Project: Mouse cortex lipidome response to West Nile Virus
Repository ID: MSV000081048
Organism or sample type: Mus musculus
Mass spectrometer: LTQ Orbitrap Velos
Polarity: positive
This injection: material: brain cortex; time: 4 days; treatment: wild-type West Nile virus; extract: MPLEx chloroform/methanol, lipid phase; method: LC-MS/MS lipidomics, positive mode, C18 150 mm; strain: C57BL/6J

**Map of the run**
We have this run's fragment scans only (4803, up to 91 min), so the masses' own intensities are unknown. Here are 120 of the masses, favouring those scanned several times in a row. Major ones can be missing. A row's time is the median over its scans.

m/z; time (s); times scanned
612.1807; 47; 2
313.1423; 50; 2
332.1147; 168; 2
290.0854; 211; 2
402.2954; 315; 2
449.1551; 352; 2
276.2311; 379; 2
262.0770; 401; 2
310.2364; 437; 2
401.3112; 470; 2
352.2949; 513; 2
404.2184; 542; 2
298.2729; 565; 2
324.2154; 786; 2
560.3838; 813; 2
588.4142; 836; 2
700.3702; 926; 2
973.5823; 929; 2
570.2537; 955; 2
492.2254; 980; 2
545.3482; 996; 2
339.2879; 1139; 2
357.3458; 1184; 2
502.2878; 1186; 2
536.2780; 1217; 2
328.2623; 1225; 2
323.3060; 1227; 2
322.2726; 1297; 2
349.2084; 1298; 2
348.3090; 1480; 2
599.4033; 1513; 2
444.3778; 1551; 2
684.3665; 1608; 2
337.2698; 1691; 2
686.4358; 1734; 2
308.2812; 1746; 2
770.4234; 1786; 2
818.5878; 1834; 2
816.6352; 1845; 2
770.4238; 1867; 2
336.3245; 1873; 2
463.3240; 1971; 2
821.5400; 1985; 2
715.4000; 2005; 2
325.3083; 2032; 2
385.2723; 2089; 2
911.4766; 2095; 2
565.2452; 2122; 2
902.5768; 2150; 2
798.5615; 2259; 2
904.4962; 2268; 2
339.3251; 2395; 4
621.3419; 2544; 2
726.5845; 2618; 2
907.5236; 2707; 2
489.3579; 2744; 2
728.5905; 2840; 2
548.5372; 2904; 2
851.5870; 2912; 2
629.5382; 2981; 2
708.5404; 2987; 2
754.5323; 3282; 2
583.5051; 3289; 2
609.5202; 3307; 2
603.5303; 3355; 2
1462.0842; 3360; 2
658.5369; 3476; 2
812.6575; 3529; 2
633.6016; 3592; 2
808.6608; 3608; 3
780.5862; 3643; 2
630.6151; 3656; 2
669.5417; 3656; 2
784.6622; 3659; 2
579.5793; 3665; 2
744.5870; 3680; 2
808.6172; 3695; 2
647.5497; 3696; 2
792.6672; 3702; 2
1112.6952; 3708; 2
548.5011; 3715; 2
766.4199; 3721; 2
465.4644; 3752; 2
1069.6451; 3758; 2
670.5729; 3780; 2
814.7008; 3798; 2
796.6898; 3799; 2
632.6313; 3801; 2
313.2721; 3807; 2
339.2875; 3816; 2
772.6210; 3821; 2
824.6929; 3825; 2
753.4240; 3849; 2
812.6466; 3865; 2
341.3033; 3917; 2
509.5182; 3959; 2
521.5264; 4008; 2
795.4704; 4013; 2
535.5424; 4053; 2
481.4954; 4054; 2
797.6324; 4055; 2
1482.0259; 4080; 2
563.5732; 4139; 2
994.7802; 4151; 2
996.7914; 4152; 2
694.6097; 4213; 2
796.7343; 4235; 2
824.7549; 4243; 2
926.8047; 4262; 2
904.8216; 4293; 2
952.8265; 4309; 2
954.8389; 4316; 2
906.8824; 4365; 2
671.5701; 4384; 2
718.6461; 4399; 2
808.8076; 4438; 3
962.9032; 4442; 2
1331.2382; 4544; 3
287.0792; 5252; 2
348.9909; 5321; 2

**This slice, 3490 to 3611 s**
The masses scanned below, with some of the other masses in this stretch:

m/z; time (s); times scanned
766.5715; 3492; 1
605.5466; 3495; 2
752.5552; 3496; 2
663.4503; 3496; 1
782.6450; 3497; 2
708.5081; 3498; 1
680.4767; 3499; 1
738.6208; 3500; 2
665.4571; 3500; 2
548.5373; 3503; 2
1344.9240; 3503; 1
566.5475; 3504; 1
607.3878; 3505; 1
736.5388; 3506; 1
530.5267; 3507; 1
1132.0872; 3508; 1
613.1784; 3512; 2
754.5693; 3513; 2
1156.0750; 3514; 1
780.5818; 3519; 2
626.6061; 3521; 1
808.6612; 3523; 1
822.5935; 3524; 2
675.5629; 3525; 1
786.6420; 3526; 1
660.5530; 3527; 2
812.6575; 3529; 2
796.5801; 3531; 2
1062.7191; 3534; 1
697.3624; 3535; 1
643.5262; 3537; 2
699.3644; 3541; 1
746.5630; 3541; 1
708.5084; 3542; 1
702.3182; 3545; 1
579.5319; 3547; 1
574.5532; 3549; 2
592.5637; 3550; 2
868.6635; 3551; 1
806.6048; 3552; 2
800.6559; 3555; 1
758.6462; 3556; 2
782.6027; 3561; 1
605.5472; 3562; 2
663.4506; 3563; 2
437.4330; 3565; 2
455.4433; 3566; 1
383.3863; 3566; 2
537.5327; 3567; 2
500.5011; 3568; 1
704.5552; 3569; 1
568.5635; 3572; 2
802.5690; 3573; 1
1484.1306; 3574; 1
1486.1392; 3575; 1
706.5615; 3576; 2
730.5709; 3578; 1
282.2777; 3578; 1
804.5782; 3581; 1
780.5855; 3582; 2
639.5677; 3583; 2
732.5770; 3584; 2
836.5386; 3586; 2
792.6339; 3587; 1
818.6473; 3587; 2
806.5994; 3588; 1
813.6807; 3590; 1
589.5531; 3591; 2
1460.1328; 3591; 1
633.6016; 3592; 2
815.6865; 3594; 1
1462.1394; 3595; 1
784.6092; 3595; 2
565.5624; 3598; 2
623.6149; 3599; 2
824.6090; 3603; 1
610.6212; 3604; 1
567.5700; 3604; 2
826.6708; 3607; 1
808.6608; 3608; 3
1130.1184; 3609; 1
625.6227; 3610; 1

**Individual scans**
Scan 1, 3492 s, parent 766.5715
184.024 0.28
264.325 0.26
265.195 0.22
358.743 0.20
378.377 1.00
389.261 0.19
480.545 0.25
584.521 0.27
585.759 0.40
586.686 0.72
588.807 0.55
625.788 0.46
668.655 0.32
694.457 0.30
Tentative composition C44H81NO7P+. Much of the strong signal is not assigned to this ion.

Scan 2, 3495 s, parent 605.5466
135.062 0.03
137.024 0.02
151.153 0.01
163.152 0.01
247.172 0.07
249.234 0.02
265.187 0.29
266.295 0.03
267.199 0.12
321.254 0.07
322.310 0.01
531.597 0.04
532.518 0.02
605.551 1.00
Composition C39H73O4+; not identified further. A better scan would help confirm this.

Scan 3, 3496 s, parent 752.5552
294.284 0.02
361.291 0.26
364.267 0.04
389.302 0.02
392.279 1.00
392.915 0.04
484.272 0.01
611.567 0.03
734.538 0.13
Tentative composition C43H79NO7P+. A better scan would help confirm this.
Fragment ions:
- 392.279 C23H38NO4+

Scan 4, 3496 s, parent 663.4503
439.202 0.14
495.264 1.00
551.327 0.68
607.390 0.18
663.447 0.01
[M+H]+ of C42H63O4P, probably Tris(2,4-di-tert-butylphenyl)phosphate, CC(C)(C)c1ccc(OP(=O)(Oc2ccc(C(C)(C)C)cc2C(C)(C)C)Oc2ccc(C(C)(C)C)cc2C(C)(C)C)c(C(C)(C)C)c1.
Fragment ions:
- 439.202 C26H32O4P+
- 495.264 C30H40O4P+
- 551.327 C34H48O4P+
- 607.390 C38H56O4P+ loss of C4H8
- 663.447 C42H64O4P+ (precursor)
Structure candidates for C42H63O4P [M+H]+, most likely first:
- Tris(2,4-di-tert-butylphenyl)phosphate, CC(C)(C)c1ccc(OP(=O)(Oc2ccc(C(C)(C)C)cc2C(C)(C)C)Oc2ccc(C(C)(C)C)cc2C(C)(C)C)c(C(C)(C)C)c1: 0.80
- tris(3,5-ditert-butylphenyl) phosphate, CC(C)(C)c1cc(OP(=O)(Oc2cc(C(C)(C)C)cc(C(C)(C)C)c2)Oc2cc(C(C)(C)C)cc(C(C)(C)C)c2)cc(C(C)(C)C)c1: 0.04
- other: 0.16

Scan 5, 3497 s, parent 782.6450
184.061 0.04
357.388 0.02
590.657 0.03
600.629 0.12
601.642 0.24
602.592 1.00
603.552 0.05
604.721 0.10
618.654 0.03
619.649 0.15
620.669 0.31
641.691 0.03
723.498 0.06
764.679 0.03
Tentative composition C46H88NO8+.

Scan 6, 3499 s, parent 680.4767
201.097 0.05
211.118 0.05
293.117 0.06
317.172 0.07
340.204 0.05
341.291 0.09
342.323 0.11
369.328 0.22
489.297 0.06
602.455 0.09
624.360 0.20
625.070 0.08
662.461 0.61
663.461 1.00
Tentative composition C42H67NO4P+. Another ion of the same compound would help confirm this.

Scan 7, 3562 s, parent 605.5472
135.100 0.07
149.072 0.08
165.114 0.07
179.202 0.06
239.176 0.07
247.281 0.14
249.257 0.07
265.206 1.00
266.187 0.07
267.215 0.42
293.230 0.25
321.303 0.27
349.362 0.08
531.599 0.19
Composition C39H73O4+; not identified further. A better scan would help confirm this.

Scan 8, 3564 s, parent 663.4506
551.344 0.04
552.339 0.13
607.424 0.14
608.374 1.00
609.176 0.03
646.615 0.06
Composition C42H64O4P+; not identified further. A better scan would help confirm this. Much of the strong signal is not assigned to this ion.

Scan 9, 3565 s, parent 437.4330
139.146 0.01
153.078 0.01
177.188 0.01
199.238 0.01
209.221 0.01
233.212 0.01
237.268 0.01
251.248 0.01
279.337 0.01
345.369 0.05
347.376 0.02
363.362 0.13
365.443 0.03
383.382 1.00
Tentative composition C29H57O2+. Another ion of the same compound would help confirm this. Much of the strong signal is not assigned to this ion.

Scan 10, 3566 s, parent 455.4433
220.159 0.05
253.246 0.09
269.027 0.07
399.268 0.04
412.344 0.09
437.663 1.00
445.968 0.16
Tentative composition C29H59O3+. A better scan would help confirm this.

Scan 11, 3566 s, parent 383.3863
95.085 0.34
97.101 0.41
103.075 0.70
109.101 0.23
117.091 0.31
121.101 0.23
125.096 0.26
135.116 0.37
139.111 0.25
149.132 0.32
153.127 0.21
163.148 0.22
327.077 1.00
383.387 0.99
C25H51O2+; most likely C25H50O2 as [M+H]+. No structure assigned. Class: Fatty Acyls.
Fragment ions:
- 95.085 C7H11+
- 97.101 C7H13+
- 103.075 C5H11O2+
- 109.101 C8H13+
- 117.091 C6H13O2+
- 121.101 C9H13+
- 125.096 C8H13O+
- 135.116 C10H15+
- 139.111 C9H15O+
- 149.132 C11H17+
- 153.127 C10H17O+
- 163.148 C12H19+
- 383.387 C25H51O2+ (precursor)
Structure candidates for C25H50O2 [M+H]+, most likely first:
- Methyl tetracosanoate, CCCCCCCCCCCCCCCCCCCCCCCC(=O)OC: 0.38
- other: 0.62

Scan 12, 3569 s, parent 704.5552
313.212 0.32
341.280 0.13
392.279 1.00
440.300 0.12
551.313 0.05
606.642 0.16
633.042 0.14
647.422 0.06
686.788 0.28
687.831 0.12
Composition C39H79NO7P+; not identified further. A better scan would help confirm this.

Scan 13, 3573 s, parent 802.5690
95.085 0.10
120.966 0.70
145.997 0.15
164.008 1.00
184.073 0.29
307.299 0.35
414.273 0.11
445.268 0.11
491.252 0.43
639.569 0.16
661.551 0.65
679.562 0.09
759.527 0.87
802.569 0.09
Tentative composition C45H82NNaO7P+. Class: Glycerophospholipids.
Fragment ions:
- 95.085 C7H11+
- 145.997 C2H6NNaO3P+
- 164.008 C2H8NNaO4P+
- 307.299 C21H39O+
- 414.273 C20H42NNaO4P+
- 445.268 C21H43NaO6P+
- 491.252 C25H41NaO6P+
- 661.551 C43H74NaO3+
- 759.527 C43H77NaO7P+ loss of C2H5N
- 802.569 C45H82NNaO7P+ (precursor)

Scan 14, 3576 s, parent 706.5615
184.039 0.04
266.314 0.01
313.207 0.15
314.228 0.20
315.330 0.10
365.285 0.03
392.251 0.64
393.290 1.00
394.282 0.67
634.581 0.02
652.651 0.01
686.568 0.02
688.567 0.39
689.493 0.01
Tentative composition C39H79NO7P+. The selected precursor is its M+2 isotope peak.

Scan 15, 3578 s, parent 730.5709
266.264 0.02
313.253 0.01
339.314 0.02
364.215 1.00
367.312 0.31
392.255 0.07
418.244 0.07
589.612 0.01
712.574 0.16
Tentative composition C41H81NO7P+.
Fragment ions:
- 364.215 C21H33O3P+•
- 392.255 C19H39NO5P+

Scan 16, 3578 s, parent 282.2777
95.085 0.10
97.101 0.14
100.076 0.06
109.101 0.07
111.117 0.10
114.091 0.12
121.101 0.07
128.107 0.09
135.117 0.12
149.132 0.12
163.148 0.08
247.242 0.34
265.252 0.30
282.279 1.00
A weak lead: FA 18:1 amide, C18H35NO, [M+H]+.
Fragment ions:
- 95.085 C7H11+
- 97.101 C7H13+
- 100.076 C5H10NO+
- 109.101 C8H13+
- 111.117 C8H15+
- 114.091 C6H12NO+
- 121.101 C9H13+
- 128.107 C7H14NO+
- 135.117 C10H15+
- 149.132 C11H17+
- 247.242 C18H31+ loss of H2O + NH3
- 265.252 C18H33O+ loss of NH3
- 282.279 C18H36NO+ (precursor)

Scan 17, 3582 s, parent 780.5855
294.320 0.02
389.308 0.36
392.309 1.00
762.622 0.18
Tentative composition C45H83NO7P+.

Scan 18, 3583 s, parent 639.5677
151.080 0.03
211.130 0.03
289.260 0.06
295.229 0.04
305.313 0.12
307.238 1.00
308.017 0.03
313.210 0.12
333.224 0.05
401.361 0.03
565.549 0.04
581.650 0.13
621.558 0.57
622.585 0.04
Tentative composition C43H75O3+. A better scan would help confirm this. Much of the strong signal is not assigned to this ion.

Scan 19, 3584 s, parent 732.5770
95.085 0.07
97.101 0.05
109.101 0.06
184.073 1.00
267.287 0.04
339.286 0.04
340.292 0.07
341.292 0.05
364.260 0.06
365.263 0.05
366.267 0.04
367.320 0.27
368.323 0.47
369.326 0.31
Small ions: 109.101 C8H13+, 95.085 C7H11+.

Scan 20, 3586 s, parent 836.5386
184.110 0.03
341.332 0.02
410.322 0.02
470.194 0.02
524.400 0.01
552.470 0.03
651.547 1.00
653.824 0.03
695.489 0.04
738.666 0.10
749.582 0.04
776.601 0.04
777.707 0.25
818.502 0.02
Composition C46H79NO10P+; not identified further. A better scan would help confirm this.
Fragment ions:
- 651.547 C40H76O4P+
- 695.489 C43H67O7+

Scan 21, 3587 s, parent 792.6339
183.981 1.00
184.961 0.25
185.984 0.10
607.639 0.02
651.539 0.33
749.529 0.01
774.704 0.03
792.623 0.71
Tentative composition C44H89NO8P+. The selected precursor is its M+2 isotope peak.

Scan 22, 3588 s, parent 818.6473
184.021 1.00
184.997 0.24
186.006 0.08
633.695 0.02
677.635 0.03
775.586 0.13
A weak lead: HexCer 41:2;O2, C47H89NO8, [M+Na]+. Another ion of the same compound would help confirm this.
Fragment ions:
- 184.021 C5H7NNaO5+

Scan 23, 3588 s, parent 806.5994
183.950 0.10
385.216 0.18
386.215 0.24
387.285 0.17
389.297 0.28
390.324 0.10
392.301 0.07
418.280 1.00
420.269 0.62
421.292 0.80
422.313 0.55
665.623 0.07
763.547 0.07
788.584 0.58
Tentative composition C47H85NO7P+. A better scan would help confirm this.

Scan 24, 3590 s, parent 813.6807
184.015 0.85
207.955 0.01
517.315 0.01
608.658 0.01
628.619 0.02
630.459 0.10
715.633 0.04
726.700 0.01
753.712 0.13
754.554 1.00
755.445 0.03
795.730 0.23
Tentative composition C47H94N2O6P+. A better scan would help confirm this. Much of the strong signal is not assigned to this ion.

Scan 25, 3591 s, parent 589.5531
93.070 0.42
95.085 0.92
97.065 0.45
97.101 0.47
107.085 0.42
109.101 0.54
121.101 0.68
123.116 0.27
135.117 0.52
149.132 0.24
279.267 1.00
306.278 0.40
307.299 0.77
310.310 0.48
Tentative composition C39H73O3+.
Fragment ions:
- 93.070 C7H9+
- 95.085 C7H11+
- 97.065 C6H9O+
- 97.101 C7H13+
- 107.085 C8H11+
- 109.101 C8H13+
- 121.101 C9H13+
- 123.116 C9H15+
- 135.117 C10H15+
- 149.132 C11H17+
- 279.267 C19H35O+
- 307.299 C21H39O+

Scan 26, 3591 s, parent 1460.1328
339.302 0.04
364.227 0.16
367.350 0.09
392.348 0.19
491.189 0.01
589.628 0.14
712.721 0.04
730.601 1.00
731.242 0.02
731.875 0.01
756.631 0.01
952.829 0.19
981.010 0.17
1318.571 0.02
Tentative composition C82H161N2O14P2+. Another ion of the same compound would help confirm this. Much of the strong signal is not assigned to this ion.

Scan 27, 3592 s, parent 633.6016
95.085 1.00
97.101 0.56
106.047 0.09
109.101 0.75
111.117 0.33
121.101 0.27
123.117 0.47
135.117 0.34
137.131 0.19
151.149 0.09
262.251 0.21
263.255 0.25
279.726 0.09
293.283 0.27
Small ions: 135.117 C10H15+, 123.117 C9H15+, 121.101 C9H13+, 111.117 C8H15+, 109.101 C8H13+, 97.101 C7H13+, 95.085 C7H11+. Formula candidates: C39H77N4O2+, score 0.09.

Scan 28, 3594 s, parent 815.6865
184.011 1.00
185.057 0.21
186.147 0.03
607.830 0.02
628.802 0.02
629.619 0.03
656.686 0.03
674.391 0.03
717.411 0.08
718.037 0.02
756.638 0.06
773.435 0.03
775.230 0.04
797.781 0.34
Tentative composition C47H94N2O6P+. The selected precursor is its M+2 isotope peak.

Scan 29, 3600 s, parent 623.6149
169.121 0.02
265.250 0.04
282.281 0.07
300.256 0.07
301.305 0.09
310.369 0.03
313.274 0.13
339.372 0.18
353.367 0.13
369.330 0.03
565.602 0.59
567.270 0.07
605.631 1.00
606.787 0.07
Likely inorganic or metal-containing ion. A better scan would help confirm this.

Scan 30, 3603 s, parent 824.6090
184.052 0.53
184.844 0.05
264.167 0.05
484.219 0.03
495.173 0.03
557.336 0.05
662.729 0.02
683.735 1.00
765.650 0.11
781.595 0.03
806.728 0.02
Composition C47H87NO8P+; not identified further. A better scan would help confirm this.

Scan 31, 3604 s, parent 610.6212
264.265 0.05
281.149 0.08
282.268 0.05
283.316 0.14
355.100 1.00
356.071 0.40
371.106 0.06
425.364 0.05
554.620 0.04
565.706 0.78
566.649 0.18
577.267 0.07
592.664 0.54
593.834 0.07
Likely siloxane background ion. A better scan would help confirm this.

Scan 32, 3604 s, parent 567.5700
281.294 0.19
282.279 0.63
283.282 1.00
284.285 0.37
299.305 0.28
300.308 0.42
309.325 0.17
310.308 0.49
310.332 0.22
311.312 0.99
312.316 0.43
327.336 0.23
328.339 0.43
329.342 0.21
Composition C36H73N2O2+; not identified further. The selected precursor is its M+2 isotope peak.

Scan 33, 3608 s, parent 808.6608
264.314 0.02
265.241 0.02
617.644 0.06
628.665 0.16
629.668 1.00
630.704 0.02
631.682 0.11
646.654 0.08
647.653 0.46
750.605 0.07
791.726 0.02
Composition C48H90NO8+; not identified further. A better scan would help confirm this.

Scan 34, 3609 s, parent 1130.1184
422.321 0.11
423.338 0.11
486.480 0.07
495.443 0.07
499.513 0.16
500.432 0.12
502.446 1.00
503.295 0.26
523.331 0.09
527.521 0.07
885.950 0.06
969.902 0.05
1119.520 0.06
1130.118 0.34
Tentatively N-[2-(hexadecanoylamino)ethyl]octadecanamide, CCCCCCCCCCCCCCCCCC(=O)NCCNC(=O)CCCCCCCCCCCCCCC or a related isomer (C36H72N2O2, [2M+H]+). Another ion of the same compound would help confirm this.
Fragment ions:
- 423.338 C28H43N2O+
- 500.432 C32H56N2O2+•
- 1130.118 C72H145N4O4+ (precursor)

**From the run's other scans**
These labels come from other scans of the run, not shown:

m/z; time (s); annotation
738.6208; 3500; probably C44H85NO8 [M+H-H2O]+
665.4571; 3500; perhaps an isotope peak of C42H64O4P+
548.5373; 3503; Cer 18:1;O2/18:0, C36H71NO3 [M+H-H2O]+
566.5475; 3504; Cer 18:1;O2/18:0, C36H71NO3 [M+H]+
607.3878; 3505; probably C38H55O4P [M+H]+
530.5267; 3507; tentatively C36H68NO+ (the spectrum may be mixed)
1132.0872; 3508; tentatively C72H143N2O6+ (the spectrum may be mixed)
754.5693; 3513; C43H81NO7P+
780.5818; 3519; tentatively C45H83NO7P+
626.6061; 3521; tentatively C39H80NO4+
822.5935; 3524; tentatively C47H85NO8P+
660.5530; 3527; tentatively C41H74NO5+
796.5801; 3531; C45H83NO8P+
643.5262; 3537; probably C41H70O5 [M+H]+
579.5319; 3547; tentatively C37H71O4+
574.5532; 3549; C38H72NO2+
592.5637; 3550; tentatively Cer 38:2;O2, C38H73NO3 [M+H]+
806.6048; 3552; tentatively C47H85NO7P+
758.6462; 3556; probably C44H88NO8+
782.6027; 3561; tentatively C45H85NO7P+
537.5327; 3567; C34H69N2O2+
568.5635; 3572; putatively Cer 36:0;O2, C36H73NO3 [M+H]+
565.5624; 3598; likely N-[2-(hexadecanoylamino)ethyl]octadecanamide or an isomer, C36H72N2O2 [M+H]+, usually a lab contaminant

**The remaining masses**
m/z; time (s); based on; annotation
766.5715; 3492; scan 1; tentatively C44H81NO7P+ (the spectrum may be mixed)
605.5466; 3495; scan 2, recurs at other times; probably C39H73O4+ (perhaps background, or a peak's tail)
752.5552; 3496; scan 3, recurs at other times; tentatively C43H79NO7P+ (perhaps background, or a peak's tail)
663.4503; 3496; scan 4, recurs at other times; likely Tris(2,4-di-tert-butylphenyl)phosphate, C42H63O4P [M+H]+, usually a lab contaminant (perhaps background, or a peak's tail)
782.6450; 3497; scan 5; tentatively C46H88NO8+
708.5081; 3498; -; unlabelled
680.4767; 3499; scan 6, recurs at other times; tentatively C42H67NO4P+ (perhaps background, or a peak's tail)
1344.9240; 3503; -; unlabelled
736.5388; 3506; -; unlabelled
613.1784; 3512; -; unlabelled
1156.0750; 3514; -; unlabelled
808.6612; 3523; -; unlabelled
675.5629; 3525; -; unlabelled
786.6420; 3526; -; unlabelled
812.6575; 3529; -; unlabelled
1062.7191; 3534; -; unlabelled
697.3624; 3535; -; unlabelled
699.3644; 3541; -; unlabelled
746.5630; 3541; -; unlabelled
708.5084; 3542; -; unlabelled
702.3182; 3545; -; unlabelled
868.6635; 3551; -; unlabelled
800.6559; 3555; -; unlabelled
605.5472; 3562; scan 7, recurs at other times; probably C39H73O4+ (perhaps background, or a peak's tail)
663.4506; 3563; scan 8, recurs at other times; probably C42H64O4P+ (the spectrum may be mixed) (perhaps background, or a peak's tail)
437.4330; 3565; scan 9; tentatively C29H57O2+ (the spectrum may be mixed)
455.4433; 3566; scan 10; tentatively C29H59O3+
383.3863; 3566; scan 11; probably C25H50O2 [M+H]+
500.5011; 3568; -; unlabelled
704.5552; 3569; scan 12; probably C39H79NO7P+
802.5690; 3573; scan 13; tentatively C45H82NNaO7P+
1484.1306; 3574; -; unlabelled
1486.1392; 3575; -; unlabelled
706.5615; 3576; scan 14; perhaps an isotope peak of C39H79NO7P+
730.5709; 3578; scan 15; tentatively C41H81NO7P+
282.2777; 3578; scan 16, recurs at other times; tentatively FA 18:1 amide, C18H35NO [M+H]+, usually a lab contaminant (perhaps background, or a peak's tail)
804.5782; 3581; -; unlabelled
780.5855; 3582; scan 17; tentatively C45H83NO7P+
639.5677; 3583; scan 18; tentatively C43H75O3+ (the spectrum may be mixed)
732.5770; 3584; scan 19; unlabelled
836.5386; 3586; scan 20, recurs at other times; probably C46H79NO10P+ (perhaps background, or a peak's tail)
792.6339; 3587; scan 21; perhaps an isotope peak of C44H89NO8P+
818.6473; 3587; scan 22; tentatively HexCer 41:2;O2, C47H89NO8 [M+Na]+
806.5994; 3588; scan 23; tentatively C47H85NO7P+
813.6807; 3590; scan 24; tentatively C47H94N2O6P+ (the spectrum may be mixed)
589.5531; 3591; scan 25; tentatively C39H73O3+
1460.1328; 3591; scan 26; tentatively C82H161N2O14P2+ (the spectrum may be mixed)
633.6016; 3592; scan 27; unlabelled
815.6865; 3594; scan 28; perhaps an isotope peak of C47H94N2O6P+
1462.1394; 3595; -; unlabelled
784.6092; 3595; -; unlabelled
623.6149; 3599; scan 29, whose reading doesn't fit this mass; unlabelled
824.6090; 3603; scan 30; probably C47H87NO8P+
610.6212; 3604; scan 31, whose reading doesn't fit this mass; unlabelled
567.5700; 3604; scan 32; perhaps an isotope peak of C36H73N2O2+
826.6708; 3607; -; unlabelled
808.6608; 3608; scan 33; probably C48H90NO8+
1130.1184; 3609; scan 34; tentatively N-[2-(hexadecanoylamino)ethyl]octadecanamide or an isomer, C36H72N2O2 [2M+H]+, usually a lab contaminant
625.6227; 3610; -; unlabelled